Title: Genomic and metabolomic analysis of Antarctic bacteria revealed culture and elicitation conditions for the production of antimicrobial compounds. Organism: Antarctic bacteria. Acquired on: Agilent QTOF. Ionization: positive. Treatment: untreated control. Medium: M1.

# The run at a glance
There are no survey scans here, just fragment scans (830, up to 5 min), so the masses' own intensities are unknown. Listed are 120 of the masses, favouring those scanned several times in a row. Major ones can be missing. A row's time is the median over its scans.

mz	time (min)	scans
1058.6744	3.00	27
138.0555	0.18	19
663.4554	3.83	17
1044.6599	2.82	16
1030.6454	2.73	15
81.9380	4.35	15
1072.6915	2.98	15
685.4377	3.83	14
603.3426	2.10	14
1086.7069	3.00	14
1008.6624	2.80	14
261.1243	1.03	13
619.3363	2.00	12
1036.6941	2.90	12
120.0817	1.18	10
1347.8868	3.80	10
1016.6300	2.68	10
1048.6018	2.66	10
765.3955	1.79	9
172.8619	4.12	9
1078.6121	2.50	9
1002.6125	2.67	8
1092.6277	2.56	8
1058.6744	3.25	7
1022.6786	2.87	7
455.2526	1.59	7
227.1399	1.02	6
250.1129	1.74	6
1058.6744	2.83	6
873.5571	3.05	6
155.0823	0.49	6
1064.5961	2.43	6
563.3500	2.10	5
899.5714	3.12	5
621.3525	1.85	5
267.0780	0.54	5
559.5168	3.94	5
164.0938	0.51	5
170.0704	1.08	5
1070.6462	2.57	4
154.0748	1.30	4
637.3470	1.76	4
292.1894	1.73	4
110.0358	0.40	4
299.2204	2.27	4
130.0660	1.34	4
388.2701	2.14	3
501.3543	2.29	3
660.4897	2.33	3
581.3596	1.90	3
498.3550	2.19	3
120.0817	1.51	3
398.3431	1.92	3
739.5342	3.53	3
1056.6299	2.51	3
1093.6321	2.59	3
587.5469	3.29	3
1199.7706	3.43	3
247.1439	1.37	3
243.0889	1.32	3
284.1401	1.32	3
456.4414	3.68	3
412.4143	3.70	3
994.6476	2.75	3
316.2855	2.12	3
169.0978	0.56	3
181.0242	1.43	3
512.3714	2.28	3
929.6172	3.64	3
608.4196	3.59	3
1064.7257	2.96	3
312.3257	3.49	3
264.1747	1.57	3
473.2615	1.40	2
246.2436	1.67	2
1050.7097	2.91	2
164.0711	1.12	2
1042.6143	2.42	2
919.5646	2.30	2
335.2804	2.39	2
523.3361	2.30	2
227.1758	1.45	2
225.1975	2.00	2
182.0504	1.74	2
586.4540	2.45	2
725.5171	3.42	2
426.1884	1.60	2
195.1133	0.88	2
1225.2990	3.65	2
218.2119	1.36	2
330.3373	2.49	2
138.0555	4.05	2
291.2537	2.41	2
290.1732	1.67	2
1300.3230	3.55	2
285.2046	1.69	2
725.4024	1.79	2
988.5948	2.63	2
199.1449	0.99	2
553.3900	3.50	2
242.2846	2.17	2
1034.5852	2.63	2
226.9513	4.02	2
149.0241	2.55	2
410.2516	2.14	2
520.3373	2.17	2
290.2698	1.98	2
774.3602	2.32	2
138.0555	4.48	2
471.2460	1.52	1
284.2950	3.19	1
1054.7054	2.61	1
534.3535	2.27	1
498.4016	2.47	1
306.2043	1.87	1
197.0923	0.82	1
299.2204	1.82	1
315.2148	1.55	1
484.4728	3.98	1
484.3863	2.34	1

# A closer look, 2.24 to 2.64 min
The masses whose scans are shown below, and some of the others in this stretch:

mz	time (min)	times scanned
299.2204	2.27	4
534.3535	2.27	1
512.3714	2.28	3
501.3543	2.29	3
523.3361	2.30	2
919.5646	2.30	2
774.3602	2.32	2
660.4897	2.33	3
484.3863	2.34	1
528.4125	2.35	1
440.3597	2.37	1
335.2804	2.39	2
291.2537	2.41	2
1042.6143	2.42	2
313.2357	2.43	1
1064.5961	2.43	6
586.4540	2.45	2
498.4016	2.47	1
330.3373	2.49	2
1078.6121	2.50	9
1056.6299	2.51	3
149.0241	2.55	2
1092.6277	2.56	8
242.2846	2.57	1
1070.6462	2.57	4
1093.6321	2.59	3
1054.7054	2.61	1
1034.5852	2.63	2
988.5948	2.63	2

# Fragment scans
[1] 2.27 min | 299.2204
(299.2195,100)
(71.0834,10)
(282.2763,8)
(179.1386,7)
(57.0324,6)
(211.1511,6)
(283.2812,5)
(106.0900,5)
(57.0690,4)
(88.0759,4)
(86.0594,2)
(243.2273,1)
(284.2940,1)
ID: Fragments with one fitting formula: 88.0759 C4H10NO+, 86.0594 C4H8NO+, 57.0690 C4H9+, 57.0324 C3H5O+.

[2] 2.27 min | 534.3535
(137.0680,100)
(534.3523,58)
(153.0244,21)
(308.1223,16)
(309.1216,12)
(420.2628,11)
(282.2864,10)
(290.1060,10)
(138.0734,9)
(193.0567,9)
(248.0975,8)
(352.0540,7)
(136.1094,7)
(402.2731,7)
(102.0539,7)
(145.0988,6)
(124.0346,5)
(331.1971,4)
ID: Ion C27H49N3NaO6+, likely [M+Na]+ of C27H49N3O6; structure open. Another ion of the same compound would help confirm this.
Peak formulas, by exact mass:
m/z 308.1223 C12H19N3NaO5+
m/z 193.0567 C7H10N2NaO3+
m/z 137.0680 C5H10N2NaO+
m/z 136.1094 C7H15NNa+
m/z 102.0539 C4H8NO2+

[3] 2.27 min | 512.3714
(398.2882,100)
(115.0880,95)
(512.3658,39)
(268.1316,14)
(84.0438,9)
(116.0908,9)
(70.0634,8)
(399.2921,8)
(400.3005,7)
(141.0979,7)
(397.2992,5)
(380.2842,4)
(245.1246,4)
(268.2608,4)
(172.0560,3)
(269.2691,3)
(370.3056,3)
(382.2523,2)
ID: Comes out with scan 2, and the two masses fit one molecule, C27H49N3O6, as [M+Na]+ there and [M+H]+ here. The ion is then C27H50N3O6+.
Peak formulas, by exact mass:
m/z 512.3658 C27H50N3O6+ (precursor)
m/z 400.3005 C22H42NO5+ (C5H8N2O lost)
m/z 398.2882 C22H40NO5+ (C5H10N2O lost)
m/z 268.1316 C17H18NO2+
m/z 84.0438 C4H6NO+
m/z 70.0634 C4H8N+

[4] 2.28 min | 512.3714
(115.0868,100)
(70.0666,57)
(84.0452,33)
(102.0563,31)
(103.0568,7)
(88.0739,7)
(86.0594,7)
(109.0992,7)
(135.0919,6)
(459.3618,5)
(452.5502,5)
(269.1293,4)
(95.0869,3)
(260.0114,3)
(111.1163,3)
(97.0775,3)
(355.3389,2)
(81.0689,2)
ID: Appears at about the same time as scan 2, and together they fit one molecule, C27H49N3O6, as [M+Na]+ there and [M+H]+ here. The ion is then C27H50N3O6+.
Possible structures for C27H49N3O6 [M+H]+ (probability):
CCCCCCC=CCCCCCCCCC(=O)NC(CCC(=O)O)C(=O)NC(CCCN)C(=O)O (in silico) (0.20)
something else (0.80)
Peak formulas, by exact mass:
m/z 135.0919 C8H11N2+
m/z 115.0868 C5H11N2O+
m/z 109.0992 C8H13+
m/z 88.0739 C4H10NO+
m/z 86.0594 C4H8NO+
m/z 84.0452 C4H6NO+

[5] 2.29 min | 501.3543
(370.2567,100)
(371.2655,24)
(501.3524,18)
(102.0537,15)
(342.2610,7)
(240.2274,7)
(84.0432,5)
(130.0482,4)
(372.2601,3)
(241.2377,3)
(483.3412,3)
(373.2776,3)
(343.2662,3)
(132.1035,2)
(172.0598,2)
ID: Ion C26H49N2O7+, likely [M+H]+ of C26H48N2O7; structure open. A better scan would help confirm this.
Peak formulas, by exact mass:
m/z 501.3524 C26H49N2O7+ (precursor)
m/z 370.2567 C20H36NO5+ (C6H13NO2 lost)
m/z 342.2610 C19H36NO4+ (C7H13NO3 lost)
m/z 102.0537 C4H8NO2+
m/z 84.0432 C4H6NO+

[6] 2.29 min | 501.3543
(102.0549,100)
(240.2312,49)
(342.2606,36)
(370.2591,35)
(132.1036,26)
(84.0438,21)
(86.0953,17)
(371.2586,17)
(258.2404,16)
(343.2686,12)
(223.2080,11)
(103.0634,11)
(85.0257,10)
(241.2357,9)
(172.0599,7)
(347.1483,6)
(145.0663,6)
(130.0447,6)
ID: Ion C26H49N2O7+, likely [M+H]+ of C26H48N2O7; structure open. Likely class: Carboxylic acids and derivatives.
Peak formulas, by exact mass:
m/z 371.2586 C24H35O3+
m/z 370.2591 C20H36NO5+ (C6H13NO2 lost)
m/z 342.2606 C19H36NO4+ (C7H13NO3 lost)
m/z 258.2404 C15H32NO2+
m/z 240.2312 C15H30NO+
m/z 172.0599 C7H10NO4+
m/z 102.0549 C4H8NO2+
m/z 86.0953 C5H12N+
m/z 84.0438 C4H6NO+

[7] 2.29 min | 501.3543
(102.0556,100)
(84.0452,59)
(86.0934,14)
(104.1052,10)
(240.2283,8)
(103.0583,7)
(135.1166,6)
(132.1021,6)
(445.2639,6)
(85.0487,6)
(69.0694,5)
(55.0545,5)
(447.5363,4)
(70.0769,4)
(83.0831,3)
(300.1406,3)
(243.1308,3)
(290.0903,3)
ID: Ion C26H49N2O7+, likely [M+H]+ of C26H48N2O7; structure open.
Peak formulas, by exact mass:
m/z 135.1166 C10H15+
m/z 132.1021 C6H14NO2+
m/z 104.1052 C5H14NO+
m/z 102.0556 C4H8NO2+
m/z 84.0452 C4H6NO+
m/z 69.0694 C5H9+
m/z 55.0545 C4H7+

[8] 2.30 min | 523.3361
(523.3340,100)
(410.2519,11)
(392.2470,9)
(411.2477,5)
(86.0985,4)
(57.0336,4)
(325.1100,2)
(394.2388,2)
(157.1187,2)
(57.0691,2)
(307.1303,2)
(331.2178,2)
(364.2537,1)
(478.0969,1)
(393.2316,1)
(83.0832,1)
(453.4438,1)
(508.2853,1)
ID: Comes out with scan 5, and together they fit one molecule, C26H48N2O7, as [M+H]+ there and [M+Na]+ here. That would make the ion C26H48N2NaO7+.
Peak formulas, by exact mass:
m/z 523.3340 C26H48N2NaO7+ (precursor)
m/z 393.2316 C19H34N2NaO5+ (C7H14O2 lost)
m/z 331.2178 C14H32N2NaO5+ (C12H16O2 lost)
m/z 57.0691 C4H9+
m/z 57.0336 C3H5O+

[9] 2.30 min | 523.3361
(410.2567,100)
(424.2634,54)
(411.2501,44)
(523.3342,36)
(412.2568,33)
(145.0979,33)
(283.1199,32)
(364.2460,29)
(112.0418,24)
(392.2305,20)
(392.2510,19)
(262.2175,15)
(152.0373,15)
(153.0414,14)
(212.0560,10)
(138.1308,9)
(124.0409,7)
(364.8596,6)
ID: Elutes with scan 5, and together they fit one molecule, C26H48N2O7, as [M+H]+ there and [M+Na]+ here. The ion is then C26H48N2NaO7+.
Peak formulas, by exact mass:
m/z 523.3342 C26H48N2NaO7+ (precursor)
m/z 424.2634 C21H39NNaO6+ (C5H9NO lost)
m/z 262.2175 C17H28NO+
m/z 212.0560 C9H10NO5+

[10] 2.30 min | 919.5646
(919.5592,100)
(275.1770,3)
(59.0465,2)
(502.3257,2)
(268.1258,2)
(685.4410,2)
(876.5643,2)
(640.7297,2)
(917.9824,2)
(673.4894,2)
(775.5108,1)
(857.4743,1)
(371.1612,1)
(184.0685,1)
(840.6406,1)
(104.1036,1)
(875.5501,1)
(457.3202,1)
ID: Precursor loses HNCO to 876.5643.

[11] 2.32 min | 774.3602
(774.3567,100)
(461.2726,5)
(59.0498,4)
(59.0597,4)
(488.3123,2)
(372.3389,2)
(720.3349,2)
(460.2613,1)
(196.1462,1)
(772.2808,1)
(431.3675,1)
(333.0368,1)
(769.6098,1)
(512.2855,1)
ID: Fragments with one fitting formula: 59.0597 C2H7N2+, 59.0498 C3H7O+.

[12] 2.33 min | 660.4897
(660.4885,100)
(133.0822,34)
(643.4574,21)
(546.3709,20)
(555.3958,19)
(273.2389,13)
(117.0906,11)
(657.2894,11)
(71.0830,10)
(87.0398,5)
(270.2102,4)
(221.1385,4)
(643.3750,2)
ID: Best ion formula, uncertain: C32H70NO12+. A better scan would help confirm this.
Peak formulas, by exact mass:
m/z 660.4885 C32H70NO12+ (precursor)
m/z 643.4574 C32H67O12+ (NH3 lost)
m/z 273.2389 C16H33O3+
m/z 221.1385 C10H21O5+
m/z 117.0906 C6H13O2+

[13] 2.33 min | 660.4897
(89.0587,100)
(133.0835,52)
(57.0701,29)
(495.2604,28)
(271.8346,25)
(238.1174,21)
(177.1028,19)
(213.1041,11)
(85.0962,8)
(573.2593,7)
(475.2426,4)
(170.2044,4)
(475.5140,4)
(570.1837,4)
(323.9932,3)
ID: Best ion formula, uncertain: C32H70NO12+. A better scan would help confirm this.
Possible structures for C32H66O12 [M+NH4]+ (probability):
CCCCCCCCCCOCCOCCOCCOCCOCCOCCOCCOCCOCCOCCOCCO (0.13)
something else (0.87)
Peak formulas, by exact mass:
m/z 89.0587 C4H9O2+
m/z 57.0701 C4H9+

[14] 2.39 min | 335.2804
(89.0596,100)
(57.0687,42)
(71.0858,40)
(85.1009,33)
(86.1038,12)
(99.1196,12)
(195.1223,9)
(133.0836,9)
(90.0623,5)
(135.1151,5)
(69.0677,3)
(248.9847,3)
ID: [M+H]+ of C18H38O5; a weak lead is 2-[2-[2-(2-decoxyethoxy)ethoxy]ethoxy]ethanol, CCCCCCCCCCOCCOCCOCCOCCO or something close to it. Likely class: Organooxygen compounds.
Peak formulas, by exact mass:
m/z 195.1223 C8H19O5+ (C10H20 lost)
m/z 135.1151 C10H15+
m/z 85.1009 C6H13+
m/z 71.0858 C5H11+
m/z 57.0687 C4H9+

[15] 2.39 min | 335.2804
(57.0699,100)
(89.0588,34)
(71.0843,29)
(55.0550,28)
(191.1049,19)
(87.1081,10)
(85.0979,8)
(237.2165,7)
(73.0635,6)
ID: Ion C18H39O5+, likely [M+H]+ of C18H38O5; structure open. Likely class: Organooxygen compounds.
Possible structures for C18H38O5 [M+H]+ (probability):
2-[2-[2-(2-decoxyethoxy)ethoxy]ethoxy]ethanol, CCCCCCCCCCOCCOCCOCCOCCO (0.18)
1-[2-[2-[2-(2-butoxyethoxy)ethoxy]ethoxy]ethoxy]hexane, CCCCCCOCCOCCOCCOCCOCCCC (0.05)
2-[2-[2-[2-(4-methylnonoxy)ethoxy]ethoxy]ethoxy]ethanol, CCCCCC(C)CCCOCCOCCOCCOCCO (0.03)
something else (0.74)
Peak formulas, by exact mass:
m/z 73.0635 C4H9O+
m/z 71.0843 C5H11+
m/z 57.0699 C4H9+
m/z 55.0550 C4H7+

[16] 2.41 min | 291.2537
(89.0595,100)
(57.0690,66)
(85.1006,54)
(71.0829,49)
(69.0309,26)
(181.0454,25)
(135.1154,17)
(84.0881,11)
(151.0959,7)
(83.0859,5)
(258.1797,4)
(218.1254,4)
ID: Likely 2-[2-(2-decoxyethoxy)ethoxy]ethanol, CCCCCCCCCCOCCOCCOCCO or a close isomer (C16H34O4, [M+H]+). Likely class: Organooxygen compounds.
Peak formulas, by exact mass:
m/z 151.0959 C6H15O4+ (C10H20 lost)
m/z 135.1154 C10H15+
m/z 85.1006 C6H13+
m/z 83.0859 C6H11+
m/z 57.0690 C4H9+

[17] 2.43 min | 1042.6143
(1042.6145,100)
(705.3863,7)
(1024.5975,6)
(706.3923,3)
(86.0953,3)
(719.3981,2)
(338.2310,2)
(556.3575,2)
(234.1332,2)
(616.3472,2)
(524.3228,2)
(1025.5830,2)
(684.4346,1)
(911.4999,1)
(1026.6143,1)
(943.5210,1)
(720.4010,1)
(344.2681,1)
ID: Precursor loses NH3 to 1025.5830, H2O to 1024.5975. Fragments with one fitting formula: 86.0953 C5H12N+. Commonly read as 86.0953 (leucine or isoleucine immonium), though other structures fit.

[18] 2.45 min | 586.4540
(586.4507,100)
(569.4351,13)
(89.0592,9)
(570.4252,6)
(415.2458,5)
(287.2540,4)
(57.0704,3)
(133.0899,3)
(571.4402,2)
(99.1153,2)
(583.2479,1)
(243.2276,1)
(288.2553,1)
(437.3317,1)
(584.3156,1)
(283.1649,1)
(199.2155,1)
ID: Composition C29H64NO10+; not identified further. A better scan would help confirm this.

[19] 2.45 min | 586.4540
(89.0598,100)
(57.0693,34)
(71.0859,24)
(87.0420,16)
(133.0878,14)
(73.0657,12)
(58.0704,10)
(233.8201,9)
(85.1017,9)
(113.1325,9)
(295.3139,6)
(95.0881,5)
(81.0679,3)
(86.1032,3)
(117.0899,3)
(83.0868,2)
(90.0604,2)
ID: Ion C29H64NO10+, likely [M+NH4]+ of C29H60O10; structure open. Likely class: Organooxygen compounds.
Possible structures for C29H60O10 [M+NH4]+ (probability):
CCCCCCCCCCCOCCOCCOCCOCCOCCOCCOCCOCCOCCO (0.52)
something else (0.48)
Peak formulas, by exact mass:
m/z 113.1325 C8H17+
m/z 89.0598 C4H9O2+
m/z 85.1017 C6H13+
m/z 73.0657 C4H9O+
m/z 71.0859 C5H11+
m/z 57.0693 C4H9+

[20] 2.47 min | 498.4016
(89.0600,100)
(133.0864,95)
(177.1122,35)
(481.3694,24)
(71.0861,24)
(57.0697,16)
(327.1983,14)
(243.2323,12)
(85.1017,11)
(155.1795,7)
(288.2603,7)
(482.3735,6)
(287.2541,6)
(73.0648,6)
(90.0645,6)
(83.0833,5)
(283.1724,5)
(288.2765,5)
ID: [M+NH4]+ of C25H52O8; a weak lead is CCCCCCCCCCCOCCOCCOCCOCCOCCOCCOCCO or something close to it. Likely class: Organooxygen compounds.
Peak formulas, by exact mass:
m/z 481.3694 C25H53O8+ (NH3 lost)
m/z 327.1983 C14H31O8+ (C11H25N lost)
m/z 283.1724 C12H27O7+
m/z 243.2323 C15H31O2+
m/z 177.1122 C8H17O4+
m/z 155.1795 C11H23+
m/z 133.0864 C6H13O3+
m/z 89.0600 C4H9O2+
m/z 85.1017 C6H13+
m/z 73.0648 C4H9O+
m/z 71.0861 C5H11+
m/z 57.0697 C4H9+

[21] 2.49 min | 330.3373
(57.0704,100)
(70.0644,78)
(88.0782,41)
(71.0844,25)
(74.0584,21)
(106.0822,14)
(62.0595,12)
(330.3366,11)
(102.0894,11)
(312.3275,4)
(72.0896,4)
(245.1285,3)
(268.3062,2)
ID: Composition C20H44NO2+; not identified further.
Peak formulas, by exact mass:
m/z 330.3366 C20H44NO2+ (precursor)
m/z 312.3275 C20H42NO+ (H2O lost)
m/z 71.0844 C5H11+
m/z 57.0704 C4H9+

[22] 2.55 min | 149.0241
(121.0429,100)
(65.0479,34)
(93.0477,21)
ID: Best ion formula, uncertain: C8H5O3+. A better scan would help confirm this.

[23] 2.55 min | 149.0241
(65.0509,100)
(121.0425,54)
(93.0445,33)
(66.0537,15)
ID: Best ion formula, uncertain: C8H5O3+. A better scan would help confirm this. Some main peaks are unassigned, so the spectrum may be mixed.

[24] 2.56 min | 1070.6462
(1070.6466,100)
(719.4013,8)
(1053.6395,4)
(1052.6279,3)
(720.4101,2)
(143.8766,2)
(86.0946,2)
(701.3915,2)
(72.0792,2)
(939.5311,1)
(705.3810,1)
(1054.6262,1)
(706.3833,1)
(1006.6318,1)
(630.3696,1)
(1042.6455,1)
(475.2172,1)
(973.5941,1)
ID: Precursor loses CO to 1042.6455, CH2O2 + H2O to 1006.6318. Fragments with one fitting formula: 86.0946 C5H12N+, 72.0792 C4H10N+. Commonly read as 86.0946 (leucine or isoleucine immonium), though other structures fit.

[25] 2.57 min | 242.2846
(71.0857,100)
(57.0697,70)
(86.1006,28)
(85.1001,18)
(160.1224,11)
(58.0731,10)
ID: Composition C16H36N+; not identified further. Likely class: Organonitrogen compounds.
Peak formulas, by exact mass:
m/z 85.1001 C6H13+ (C10H23N lost)
m/z 71.0857 C5H11+ (C11H25N lost)
m/z 57.0697 C4H9+ (C12H27N lost)

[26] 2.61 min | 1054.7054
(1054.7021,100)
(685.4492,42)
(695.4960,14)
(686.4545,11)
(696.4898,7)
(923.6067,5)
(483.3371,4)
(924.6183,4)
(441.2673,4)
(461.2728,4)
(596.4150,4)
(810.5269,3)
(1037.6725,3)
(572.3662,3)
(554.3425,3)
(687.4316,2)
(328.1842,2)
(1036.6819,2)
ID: Ion C53H96N7O14+, likely [M+H]+ of C53H95N7O14; structure open. A better scan would help confirm this.
Possible structures for C53H95N7O14 [M+H]+ (probability):
Gageostatin B, CCC(C)CC(C)CCCCCC(O)CC(=O)NC(CCC(=O)O)C(=O)NC(CC(C)C)C(=O)NC(CC(C)C)C(=O)NC(C(=O)NC(CC(=O)O)C(=O)NC(CC(C)C)C(=O)NC(CC(C)C)C(=O)O)C(C)C (0.16)
CCC(C)CCCCCCCCC(O)CC(=O)NC(CCC(=O)O)C(=O)NC(CC(C)C)C(=O)NC(CC(C)C)C(=O)NC(C(=O)NC(CC(=O)O)C(=O)NC(CC(C)C)C(=O)NC(CC(C)C)C(=O)O)C(C)C (0.09)
CC(C)CCCCCCCCCC(O)CC(=O)NC(CCC(=O)O)C(=O)NC(CC(C)C)C(=O)NC(CC(C)C)C(=O)NC(C(=O)NC(CC(=O)O)C(=O)NC(CC(C)C)C(=O)NC(CC(C)C)C(=O)O)C(C)C (0.03)
something else (0.72)
Peak formulas, by exact mass:
m/z 1054.7021 C53H96N7O14+ (precursor)
m/z 1037.6725 C53H93N6O14+ (NH3 lost)

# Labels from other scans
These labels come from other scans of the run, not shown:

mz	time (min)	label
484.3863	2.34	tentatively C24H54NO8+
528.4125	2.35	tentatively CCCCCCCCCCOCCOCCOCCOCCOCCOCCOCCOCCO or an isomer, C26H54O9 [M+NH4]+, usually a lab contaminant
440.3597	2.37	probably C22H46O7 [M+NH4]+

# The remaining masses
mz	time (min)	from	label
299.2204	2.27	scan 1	no label
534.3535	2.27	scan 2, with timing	probably [M+Na]+ of the molecule that gives 512.3714 (C27H49N3O6)
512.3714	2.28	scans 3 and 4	probably C27H49N3O6 [M+H]+
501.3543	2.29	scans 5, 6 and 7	probably C26H48N2O7 [M+H]+
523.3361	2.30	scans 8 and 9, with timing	probably [M+Na]+ of the molecule that gives 501.3543 (C26H48N2O7)
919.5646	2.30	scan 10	no label
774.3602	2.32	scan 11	no label
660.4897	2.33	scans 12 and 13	tentatively C32H70NO12+
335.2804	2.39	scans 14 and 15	tentatively 2-[2-[2-(2-decoxyethoxy)ethoxy]ethoxy]ethanol or an isomer, C18H38O5 [M+H]+, usually a lab contaminant
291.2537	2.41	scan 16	likely 2-[2-(2-decoxyethoxy)ethoxy]ethanol or an isomer, C16H34O4 [M+H]+, usually a lab contaminant
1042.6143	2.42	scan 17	no label
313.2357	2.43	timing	probably [M+Na]+ of the molecule that gives 291.2537 (likely 2-[2-(2-decoxyethoxy)ethoxy]ethanol or an isomer), usually a lab contaminant
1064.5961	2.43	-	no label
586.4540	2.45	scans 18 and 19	probably C29H60O10 [M+NH4]+
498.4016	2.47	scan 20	tentatively CCCCCCCCCCCOCCOCCOCCOCCOCCOCCOCCO or an isomer, C25H52O8 [M+NH4]+, usually a lab contaminant
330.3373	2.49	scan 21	C20H44NO2+
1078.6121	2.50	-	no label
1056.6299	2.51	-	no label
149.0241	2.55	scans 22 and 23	tentatively C8H5O3+
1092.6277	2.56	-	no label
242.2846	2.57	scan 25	C16H36N+
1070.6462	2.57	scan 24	no label
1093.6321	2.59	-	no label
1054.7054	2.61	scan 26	probably C53H95N7O14 [M+H]+
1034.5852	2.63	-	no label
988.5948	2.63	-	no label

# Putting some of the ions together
- At 2.28 min, 2 masses probably come from one molecule, C27H49N3O6: 512.3714 [M+H]+ and 534.3535 [M+Na]+.
- At 2.29 min, 2 masses probably come from one molecule, C26H48N2O7: 501.3543 [M+H]+ and 523.3361 [M+Na]+.
- At 2.41 min, 2 masses probably come from one molecule, likely 2-[2-(2-decoxyethoxy)ethoxy]ethanol or an isomer (C16H34O4), usually a lab contaminant: 291.2537 [M+H]+ and 313.2357 [M+Na]+.